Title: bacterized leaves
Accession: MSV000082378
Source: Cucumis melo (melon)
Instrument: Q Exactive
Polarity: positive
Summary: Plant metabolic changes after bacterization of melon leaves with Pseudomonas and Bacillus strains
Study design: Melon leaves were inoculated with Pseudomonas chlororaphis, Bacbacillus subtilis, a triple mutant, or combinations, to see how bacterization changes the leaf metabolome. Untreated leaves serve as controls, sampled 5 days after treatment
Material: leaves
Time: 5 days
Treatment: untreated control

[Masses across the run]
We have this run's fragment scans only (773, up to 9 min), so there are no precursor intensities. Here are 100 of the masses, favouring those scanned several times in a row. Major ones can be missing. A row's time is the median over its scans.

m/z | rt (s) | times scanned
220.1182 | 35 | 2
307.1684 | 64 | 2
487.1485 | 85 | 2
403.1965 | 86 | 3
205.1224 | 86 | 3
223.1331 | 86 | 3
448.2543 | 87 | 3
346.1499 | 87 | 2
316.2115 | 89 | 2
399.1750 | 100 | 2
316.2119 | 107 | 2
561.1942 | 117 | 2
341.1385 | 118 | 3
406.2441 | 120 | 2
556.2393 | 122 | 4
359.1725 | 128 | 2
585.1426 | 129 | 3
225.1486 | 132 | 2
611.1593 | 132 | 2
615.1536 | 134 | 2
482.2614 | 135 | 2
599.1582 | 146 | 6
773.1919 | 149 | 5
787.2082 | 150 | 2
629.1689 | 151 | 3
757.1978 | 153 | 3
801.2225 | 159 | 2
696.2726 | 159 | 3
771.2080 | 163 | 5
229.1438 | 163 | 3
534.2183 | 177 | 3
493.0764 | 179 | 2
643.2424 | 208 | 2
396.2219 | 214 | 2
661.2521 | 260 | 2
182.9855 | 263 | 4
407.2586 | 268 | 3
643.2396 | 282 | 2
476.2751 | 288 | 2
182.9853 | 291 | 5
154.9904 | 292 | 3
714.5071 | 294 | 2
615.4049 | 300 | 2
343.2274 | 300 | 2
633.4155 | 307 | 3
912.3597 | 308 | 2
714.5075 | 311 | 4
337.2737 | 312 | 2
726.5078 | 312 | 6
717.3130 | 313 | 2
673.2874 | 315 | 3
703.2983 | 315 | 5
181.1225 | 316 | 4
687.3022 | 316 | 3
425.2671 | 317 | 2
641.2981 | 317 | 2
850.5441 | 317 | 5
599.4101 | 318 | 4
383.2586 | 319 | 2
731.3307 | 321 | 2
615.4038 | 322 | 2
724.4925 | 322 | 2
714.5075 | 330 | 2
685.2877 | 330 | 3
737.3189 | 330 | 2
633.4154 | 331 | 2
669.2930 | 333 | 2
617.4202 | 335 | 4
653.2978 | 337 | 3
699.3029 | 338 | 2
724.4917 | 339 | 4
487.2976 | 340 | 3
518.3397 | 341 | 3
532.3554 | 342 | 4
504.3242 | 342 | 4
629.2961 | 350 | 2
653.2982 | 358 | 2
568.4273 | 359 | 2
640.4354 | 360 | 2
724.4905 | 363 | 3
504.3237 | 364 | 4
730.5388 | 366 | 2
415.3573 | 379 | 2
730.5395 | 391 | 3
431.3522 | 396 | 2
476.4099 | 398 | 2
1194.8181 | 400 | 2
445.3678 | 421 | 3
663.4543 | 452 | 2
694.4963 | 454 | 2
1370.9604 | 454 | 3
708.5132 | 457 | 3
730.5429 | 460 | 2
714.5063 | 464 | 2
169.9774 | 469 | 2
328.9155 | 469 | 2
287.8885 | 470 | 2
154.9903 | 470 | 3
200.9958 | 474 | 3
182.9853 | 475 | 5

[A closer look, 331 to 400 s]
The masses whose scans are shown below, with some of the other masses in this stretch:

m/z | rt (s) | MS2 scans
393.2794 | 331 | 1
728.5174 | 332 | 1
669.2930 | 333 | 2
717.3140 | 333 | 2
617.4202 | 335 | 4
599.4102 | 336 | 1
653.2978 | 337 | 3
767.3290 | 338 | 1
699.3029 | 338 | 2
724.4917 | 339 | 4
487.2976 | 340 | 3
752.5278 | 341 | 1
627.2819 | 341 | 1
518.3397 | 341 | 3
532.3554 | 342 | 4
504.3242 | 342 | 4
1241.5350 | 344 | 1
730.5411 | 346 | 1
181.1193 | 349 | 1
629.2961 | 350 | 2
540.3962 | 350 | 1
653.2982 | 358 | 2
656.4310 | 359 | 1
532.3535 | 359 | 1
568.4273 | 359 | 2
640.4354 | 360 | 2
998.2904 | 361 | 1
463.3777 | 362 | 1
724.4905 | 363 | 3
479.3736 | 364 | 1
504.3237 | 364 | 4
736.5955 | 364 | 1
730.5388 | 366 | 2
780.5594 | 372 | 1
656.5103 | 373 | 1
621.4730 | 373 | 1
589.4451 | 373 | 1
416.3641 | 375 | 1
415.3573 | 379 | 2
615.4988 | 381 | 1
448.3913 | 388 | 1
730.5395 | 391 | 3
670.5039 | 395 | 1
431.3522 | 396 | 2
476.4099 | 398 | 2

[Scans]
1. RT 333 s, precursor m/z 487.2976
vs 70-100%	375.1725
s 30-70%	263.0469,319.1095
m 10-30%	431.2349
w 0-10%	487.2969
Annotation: [M+H]+ of C29H43O4P; best candidate, uncertain: CC(C)(C)c1cc2c(c(C(C)(C)C)c1)OP(=O)(O)Oc1c(cc(C(C)(C)C)cc1C(C)(C)C)C2. Estimated probability 0.54. Class: Organic phosphoric acids and derivatives.
Assigned peaks: m/z 487.2969 precursor | m/z 431.2349 C25H36O4P+ (loss of C4H8) | m/z 375.1725 C21H28O4P+ | m/z 319.1095 C17H20O4P+ | m/z 263.0469 C13H12O4P+
Candidates for C29H43O4P [M+H]+, with the chance of each: 0.54 CC(C)(C)c1cc2c(c(C(C)(C)C)c1)OP(=O)(O)Oc1c(cc(C(C)(C)C)cc1C(C)(C)C)C2 | 0.04 CC(C)(C)c1ccc2c(C(C)(C)C)c1Cc1c(C(C)(C)C)ccc(c1C(C)(C)C)OP(=O)(O)O2 | 0.04 COP1(=O)Oc2c(cc(C(C)(C)C)cc2C(C)(C)C)-c2cc(C(C)(C)C)cc(C(C)(C)C)c2O1 | 0.04 CC(C)(C)c1cc2c(c(C(C)(C)C)c1)Cc1c(cc(C(C)(C)C)cc1C(C)(C)C)OP(=O)(O)O2 | 0.34 none of these

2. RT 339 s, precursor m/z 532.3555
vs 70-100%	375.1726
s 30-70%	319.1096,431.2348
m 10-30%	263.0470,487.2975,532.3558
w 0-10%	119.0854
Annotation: Losses from the precursor: C2H7N to 487.2975. Tentative formulas, best first: C31H51NO4P+ 0.43. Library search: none.

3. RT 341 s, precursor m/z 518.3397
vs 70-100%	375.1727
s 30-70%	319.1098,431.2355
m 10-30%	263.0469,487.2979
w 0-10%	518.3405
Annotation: Losses from the precursor: CH5N to 487.2979. Tentative formulas, best first: C30H49NO4P+ 0.82. Top candidate: [M+H]+ of C30H48NO4P. If C30H49NO4P+: peaks explained: 487.2979 C29H44O4P+, 431.2355 C25H36O4P+, 375.1727 C21H28O4P+, 319.1098 C17H20O4P+, 263.0469 C13H12O4P+. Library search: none.

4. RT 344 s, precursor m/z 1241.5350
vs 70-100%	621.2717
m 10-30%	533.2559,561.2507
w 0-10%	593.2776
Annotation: Tentative composition C72H73N8O12+. Some main peaks are unassigned, so the spectrum may be mixed.

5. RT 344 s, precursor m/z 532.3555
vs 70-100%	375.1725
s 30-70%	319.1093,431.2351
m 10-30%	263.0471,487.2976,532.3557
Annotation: Losses from the precursor: C2H7N to 487.2976. Tentative formulas, best first: C31H51NO4P+ 0.45. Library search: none.

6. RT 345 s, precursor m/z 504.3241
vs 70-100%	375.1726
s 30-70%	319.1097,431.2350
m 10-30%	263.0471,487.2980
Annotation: This mass peaks at the same time as that of scan 1, and the two masses fit one molecule, C29H43O4P, as [M+H]+ there and [M+NH4]+ here. [M+NH4]+ of C29H43O4P; best candidate, uncertain: CC(C)(C)c1cc2c(c(C(C)(C)C)c1)OP(=O)(O)Oc1c(cc(C(C)(C)C)cc1C(C)(C)C)C2. Estimated probability 0.63.
Assigned peaks: m/z 487.2980 C29H44O4P+ (loss of NH3) | m/z 431.2350 C25H36O4P+ (loss of C4H11N) | m/z 375.1726 C21H28O4P+ | m/z 319.1097 C17H20O4P+ | m/z 263.0471 C13H12O4P+
Candidates for C29H43O4P [M+NH4]+, with the chance of each: 0.63 CC(C)(C)c1cc2c(c(C(C)(C)C)c1)OP(=O)(O)Oc1c(cc(C(C)(C)C)cc1C(C)(C)C)C2 | 0.37 none of these

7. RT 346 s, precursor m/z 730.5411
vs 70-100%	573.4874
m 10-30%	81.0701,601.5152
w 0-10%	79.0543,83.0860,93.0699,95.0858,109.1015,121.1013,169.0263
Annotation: Tentative composition C40H77NO8P+. Estimated probability 0.55.
Assigned peaks: m/z 573.4874 C37H65O4+ | m/z 169.0263 C4H10O5P+ | m/z 121.1013 C9H13+ | m/z 109.1015 C8H13+ | m/z 95.0858 C7H11+ | m/z 93.0699 C7H9+ | m/z 83.0860 C6H11+ | m/z 81.0701 C6H9+ | m/z 79.0543 C6H7+

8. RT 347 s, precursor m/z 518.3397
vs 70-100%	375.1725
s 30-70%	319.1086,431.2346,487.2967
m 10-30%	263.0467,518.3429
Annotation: Losses from the precursor: CH5N to 487.2967. Tentative formulas, best first: C30H49NO4P+ 0.78. Top candidate: [M+H]+ of C30H48NO4P. If C30H49NO4P+: peaks explained: 487.2967 C29H44O4P+, 431.2346 C25H36O4P+, 375.1725 C21H28O4P+, 319.1086 C17H20O4P+, 263.0467 C13H12O4P+. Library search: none.

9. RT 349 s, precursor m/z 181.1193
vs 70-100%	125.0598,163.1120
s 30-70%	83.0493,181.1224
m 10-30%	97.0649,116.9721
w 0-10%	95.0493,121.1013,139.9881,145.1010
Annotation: No confident formula. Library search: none.

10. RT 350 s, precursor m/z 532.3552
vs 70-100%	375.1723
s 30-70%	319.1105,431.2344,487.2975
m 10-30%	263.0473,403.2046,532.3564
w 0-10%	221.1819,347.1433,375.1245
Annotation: Losses from the precursor: C2H7N to 487.2975. Tentative formulas, best first: C31H51NO4P+ 0.32. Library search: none.

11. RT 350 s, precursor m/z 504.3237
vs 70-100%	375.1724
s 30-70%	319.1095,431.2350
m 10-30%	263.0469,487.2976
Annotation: This mass peaks at the same time as that of scan 1, and the two masses fit one molecule, C29H43O4P, as [M+H]+ there and [M+NH4]+ here. [M+NH4]+ of C29H43O4P; best candidate, uncertain: CC(C)(C)c1cc2c(c(C(C)(C)C)c1)OP(=O)(O)Oc1c(cc(C(C)(C)C)cc1C(C)(C)C)C2. Estimated probability 0.63.
Assigned peaks: m/z 487.2976 C29H44O4P+ (loss of NH3) | m/z 431.2350 C25H36O4P+ (loss of C4H11N) | m/z 375.1724 C21H28O4P+ | m/z 319.1095 C17H20O4P+ | m/z 263.0469 C13H12O4P+
Candidates for C29H43O4P [M+NH4]+, with the chance of each: 0.63 CC(C)(C)c1cc2c(c(C(C)(C)C)c1)OP(=O)(O)Oc1c(cc(C(C)(C)C)cc1C(C)(C)C)C2 | 0.37 none of these

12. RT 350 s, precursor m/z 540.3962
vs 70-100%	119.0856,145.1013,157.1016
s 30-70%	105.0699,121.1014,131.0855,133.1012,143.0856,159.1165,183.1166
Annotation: Small ions: 159.1165 C12H15+, 157.1016 C12H13+, 145.1013 C11H13+, 143.0856 C11H11+, 133.1012 C10H13+, 131.0855 C10H11+, 121.1014 C9H13+, 119.0856 C9H11+, 105.0699 C8H9+. Tentative formulas, best first: C34H55NO2P+ 0.10. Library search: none.

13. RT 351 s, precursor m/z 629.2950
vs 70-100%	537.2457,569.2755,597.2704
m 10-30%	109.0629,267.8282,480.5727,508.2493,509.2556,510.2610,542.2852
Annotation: C35H41N4O7+; most likely C35H40N4O7 as [M+H]+. No structure assigned. This scan alone may not settle the call. Estimated probability 0.73.
Assigned peaks: m/z 597.2704 C34H37N4O6+ (loss of CH4O) | m/z 569.2755 C33H37N4O5+ (loss of C2H4O2) | m/z 537.2457 C29H35N3O7+• | m/z 510.2610 C28H36N3O6+ | m/z 508.2493 C33H34NO4+ | m/z 109.0629 C5H7N3+•
Candidates for C35H40N4O7 [M+H]+, with the chance of each: 0.09 CCc1c(C)c2[nH]c1=Cc1[nH]c(c(C(=O)OC)c1C)C(C(=O)C(=O)OC)=C1NC(=Cc3[nH]c(c(C)c3C)C=2)C(C)C1CCC(=O)O (in silico) | 0.07 COC(=O)CCC1c2nc(cc3[nH]c(cc4nc(cc5[nH]c(c2C(=O)C(=O)OC)c(C(=O)OC)c5C)C(C)C4C)c(C)c3C)C1C | 0.04 CCC1c2cc3[nH]c(c(CC(=O)OC)c4nc(cc5[nH]c(cc(n2)C1C)c(C(C)=O)c5C)C(C)C4CCC(=O)O)c(C(=O)O)c3C | 0.80 none of these

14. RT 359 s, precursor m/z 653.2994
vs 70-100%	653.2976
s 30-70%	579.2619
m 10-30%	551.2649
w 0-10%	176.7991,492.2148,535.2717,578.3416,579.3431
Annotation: Tentative composition C37H41N4O7+. Estimated probability 0.68.
Assigned peaks: m/z 653.2976 precursor | m/z 579.2619 C34H35N4O5+ (loss of C3H6O2) | m/z 551.2649 C33H35N4O4+
Candidates for C37H40N4O7 [M+H]+, with the chance of each: 0.12 C=Cc1c2[nH]c(c1C)C=C1N=C(C(=C(O)C(=O)OC)C3=NC(=CC4=NC(=C2)C(C)=C4CC)C(C)=C3C(=O)OC)C(CCC(=O)OC)C1C | 0.07 C=Cc1c(C)c2cc3nc(c4c5nc(cc6[nH]c(cc1[nH]2)c(C)c6CC)C(C)=C5C(=O)OC4(OC)C(=O)OC)C(CCC(=O)OC)C3C | 0.05 C=CC1=C(C)C2=NC1=CC1=NC(=C(CC)C1=CO)C=C1N=C(C(CC(=O)OC)=C3NC(=C2)C(C)C3CCC(=O)OC)C(C(=O)OC)=C1C | 0.76 none of these

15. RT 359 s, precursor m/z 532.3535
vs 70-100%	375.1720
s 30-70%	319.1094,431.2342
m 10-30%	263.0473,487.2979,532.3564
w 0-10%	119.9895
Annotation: Tentative formulas, best first: C31H51NO4P+ 0.17. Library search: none.

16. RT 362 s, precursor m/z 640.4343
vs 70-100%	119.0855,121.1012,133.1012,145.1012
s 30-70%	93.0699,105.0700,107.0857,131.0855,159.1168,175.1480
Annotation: Tentative composition C42H58NO4+. Estimated probability 0.72.
Assigned peaks: m/z 175.1480 C13H19+ | m/z 159.1168 C12H15+ | m/z 145.1012 C11H13+ | m/z 133.1012 C10H13+ | m/z 131.0855 C10H11+ | m/z 121.1012 C9H13+ | m/z 119.0855 C9H11+ | m/z 107.0857 C8H11+ | m/z 105.0700 C8H9+ | m/z 93.0699 C7H9+

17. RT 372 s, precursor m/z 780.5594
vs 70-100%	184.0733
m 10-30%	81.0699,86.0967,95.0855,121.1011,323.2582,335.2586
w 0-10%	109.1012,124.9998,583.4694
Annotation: The ion is best explained as C44H78NO10+.
Assigned peaks: m/z 335.2586 C21H35O3+ | m/z 323.2582 C20H35O3+ | m/z 121.1011 C9H13+ | m/z 109.1012 C8H13+ | m/z 95.0855 C7H11+ | m/z 86.0967 C5H12N+ | m/z 81.0699 C6H9+

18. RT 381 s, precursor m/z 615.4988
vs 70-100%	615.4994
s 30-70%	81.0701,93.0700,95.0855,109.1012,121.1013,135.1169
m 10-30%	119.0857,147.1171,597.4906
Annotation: Composition C39H67O5+; not identified further. Estimated probability 0.99. Class: Glycerolipids.
Assigned peaks: m/z 615.4994 precursor | m/z 597.4906 C39H65O4+ (loss of H2O) | m/z 147.1171 C11H15+ | m/z 135.1169 C10H15+ | m/z 121.1013 C9H13+ | m/z 119.0857 C9H11+ | m/z 109.1012 C8H13+ | m/z 95.0855 C7H11+ | m/z 93.0700 C7H9+ | m/z 81.0701 C6H9+

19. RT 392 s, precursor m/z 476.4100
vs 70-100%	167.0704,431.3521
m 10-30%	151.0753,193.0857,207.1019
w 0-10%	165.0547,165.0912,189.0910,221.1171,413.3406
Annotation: Ion C30H54NO3+; neutral C30H53NO3, RDBE 5; structure open.
Assigned peaks: m/z 431.3521 C28H47O3+ (loss of C2H7N) | m/z 413.3406 C28H45O2+ | m/z 221.1171 C13H17O3+ | m/z 207.1019 C12H15O3+ | m/z 193.0857 C11H13O3+ | m/z 189.0910 C12H13O2+ | m/z 167.0704 C9H11O3+ | m/z 165.0912 C10H13O2+ | m/z 165.0547 C9H9O3+ | m/z 151.0753 C9H11O2+

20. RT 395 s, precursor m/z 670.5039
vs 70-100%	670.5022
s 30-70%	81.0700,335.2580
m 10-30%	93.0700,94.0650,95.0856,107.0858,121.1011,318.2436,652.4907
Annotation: The ion is best explained as C41H68NO6+.
Assigned peaks: m/z 670.5022 precursor | m/z 335.2580 C21H35O3+ | m/z 318.2436 C20H32NO2+ | m/z 121.1011 C9H13+ | m/z 107.0858 C8H11+ | m/z 95.0856 C7H11+ | m/z 94.0650 C6H8N+ | m/z 93.0700 C7H9+ | m/z 81.0700 C6H9+

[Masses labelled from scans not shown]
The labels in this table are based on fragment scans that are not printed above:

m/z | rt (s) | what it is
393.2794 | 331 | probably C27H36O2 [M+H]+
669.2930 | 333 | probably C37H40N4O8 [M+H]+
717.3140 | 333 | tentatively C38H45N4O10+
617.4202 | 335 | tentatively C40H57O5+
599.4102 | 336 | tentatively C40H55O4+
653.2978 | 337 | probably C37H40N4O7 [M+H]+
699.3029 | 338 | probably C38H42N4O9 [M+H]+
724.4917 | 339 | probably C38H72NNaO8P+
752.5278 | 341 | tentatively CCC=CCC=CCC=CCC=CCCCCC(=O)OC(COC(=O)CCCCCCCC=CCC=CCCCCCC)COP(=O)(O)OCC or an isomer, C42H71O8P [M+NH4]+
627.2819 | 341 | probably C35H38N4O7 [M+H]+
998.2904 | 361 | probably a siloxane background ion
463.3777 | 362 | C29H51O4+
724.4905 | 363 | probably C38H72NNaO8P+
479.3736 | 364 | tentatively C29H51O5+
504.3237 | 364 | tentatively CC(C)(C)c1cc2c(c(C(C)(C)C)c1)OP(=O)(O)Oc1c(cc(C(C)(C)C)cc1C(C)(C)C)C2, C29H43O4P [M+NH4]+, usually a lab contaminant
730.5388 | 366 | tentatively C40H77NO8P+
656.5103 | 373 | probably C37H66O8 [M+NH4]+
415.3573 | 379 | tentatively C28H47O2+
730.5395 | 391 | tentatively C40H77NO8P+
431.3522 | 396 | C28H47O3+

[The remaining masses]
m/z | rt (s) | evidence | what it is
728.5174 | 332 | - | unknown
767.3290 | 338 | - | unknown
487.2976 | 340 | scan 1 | tentatively CC(C)(C)c1cc2c(c(C(C)(C)C)c1)OP(=O)(O)Oc1c(cc(C(C)(C)C)cc1C(C)(C)C)C2, C29H43O4P [M+H]+, usually a lab contaminant
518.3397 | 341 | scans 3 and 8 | unknown
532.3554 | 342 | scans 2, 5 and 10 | unknown
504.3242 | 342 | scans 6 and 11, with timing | probably [M+NH4]+ of the molecule that gives 487.2976 (C29H43O4P), usually a lab contaminant
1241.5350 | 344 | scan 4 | tentatively C72H73N8O12+ (the spectrum may be mixed)
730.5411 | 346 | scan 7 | tentatively C40H77NO8P+
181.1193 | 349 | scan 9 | unknown
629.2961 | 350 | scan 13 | probably C35H40N4O7 [M+H]+
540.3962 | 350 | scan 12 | unknown
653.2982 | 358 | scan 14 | tentatively C37H41N4O7+
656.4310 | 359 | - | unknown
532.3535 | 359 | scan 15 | unknown
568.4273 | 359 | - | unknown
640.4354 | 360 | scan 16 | tentatively C42H58NO4+
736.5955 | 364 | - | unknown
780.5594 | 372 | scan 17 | C44H78NO10+
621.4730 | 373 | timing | probably [M+H-H2O]+ of the molecule that gives 656.5103 (C37H66O8)
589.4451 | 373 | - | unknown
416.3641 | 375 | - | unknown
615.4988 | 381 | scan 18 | C39H67O5+
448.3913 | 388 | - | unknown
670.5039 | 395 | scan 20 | C41H68NO6+
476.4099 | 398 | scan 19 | C30H54NO3+

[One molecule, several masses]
- At 340 s, 2 masses probably come from one molecule, tentatively CC(C)(C)c1cc2c(c(C(C)(C)C)c1)OP(=O)(O)Oc1c(cc(C(C)(C)C)cc1C(C)(C)C)C2 (C29H43O4P), usually a lab contaminant: 487.2976 [M+H]+ and 504.3242 [M+NH4]+.
- At 373 s, 2 masses probably come from one molecule, C37H66O8: 656.5103 [M+NH4]+ and 621.4730 [M+H-H2O]+.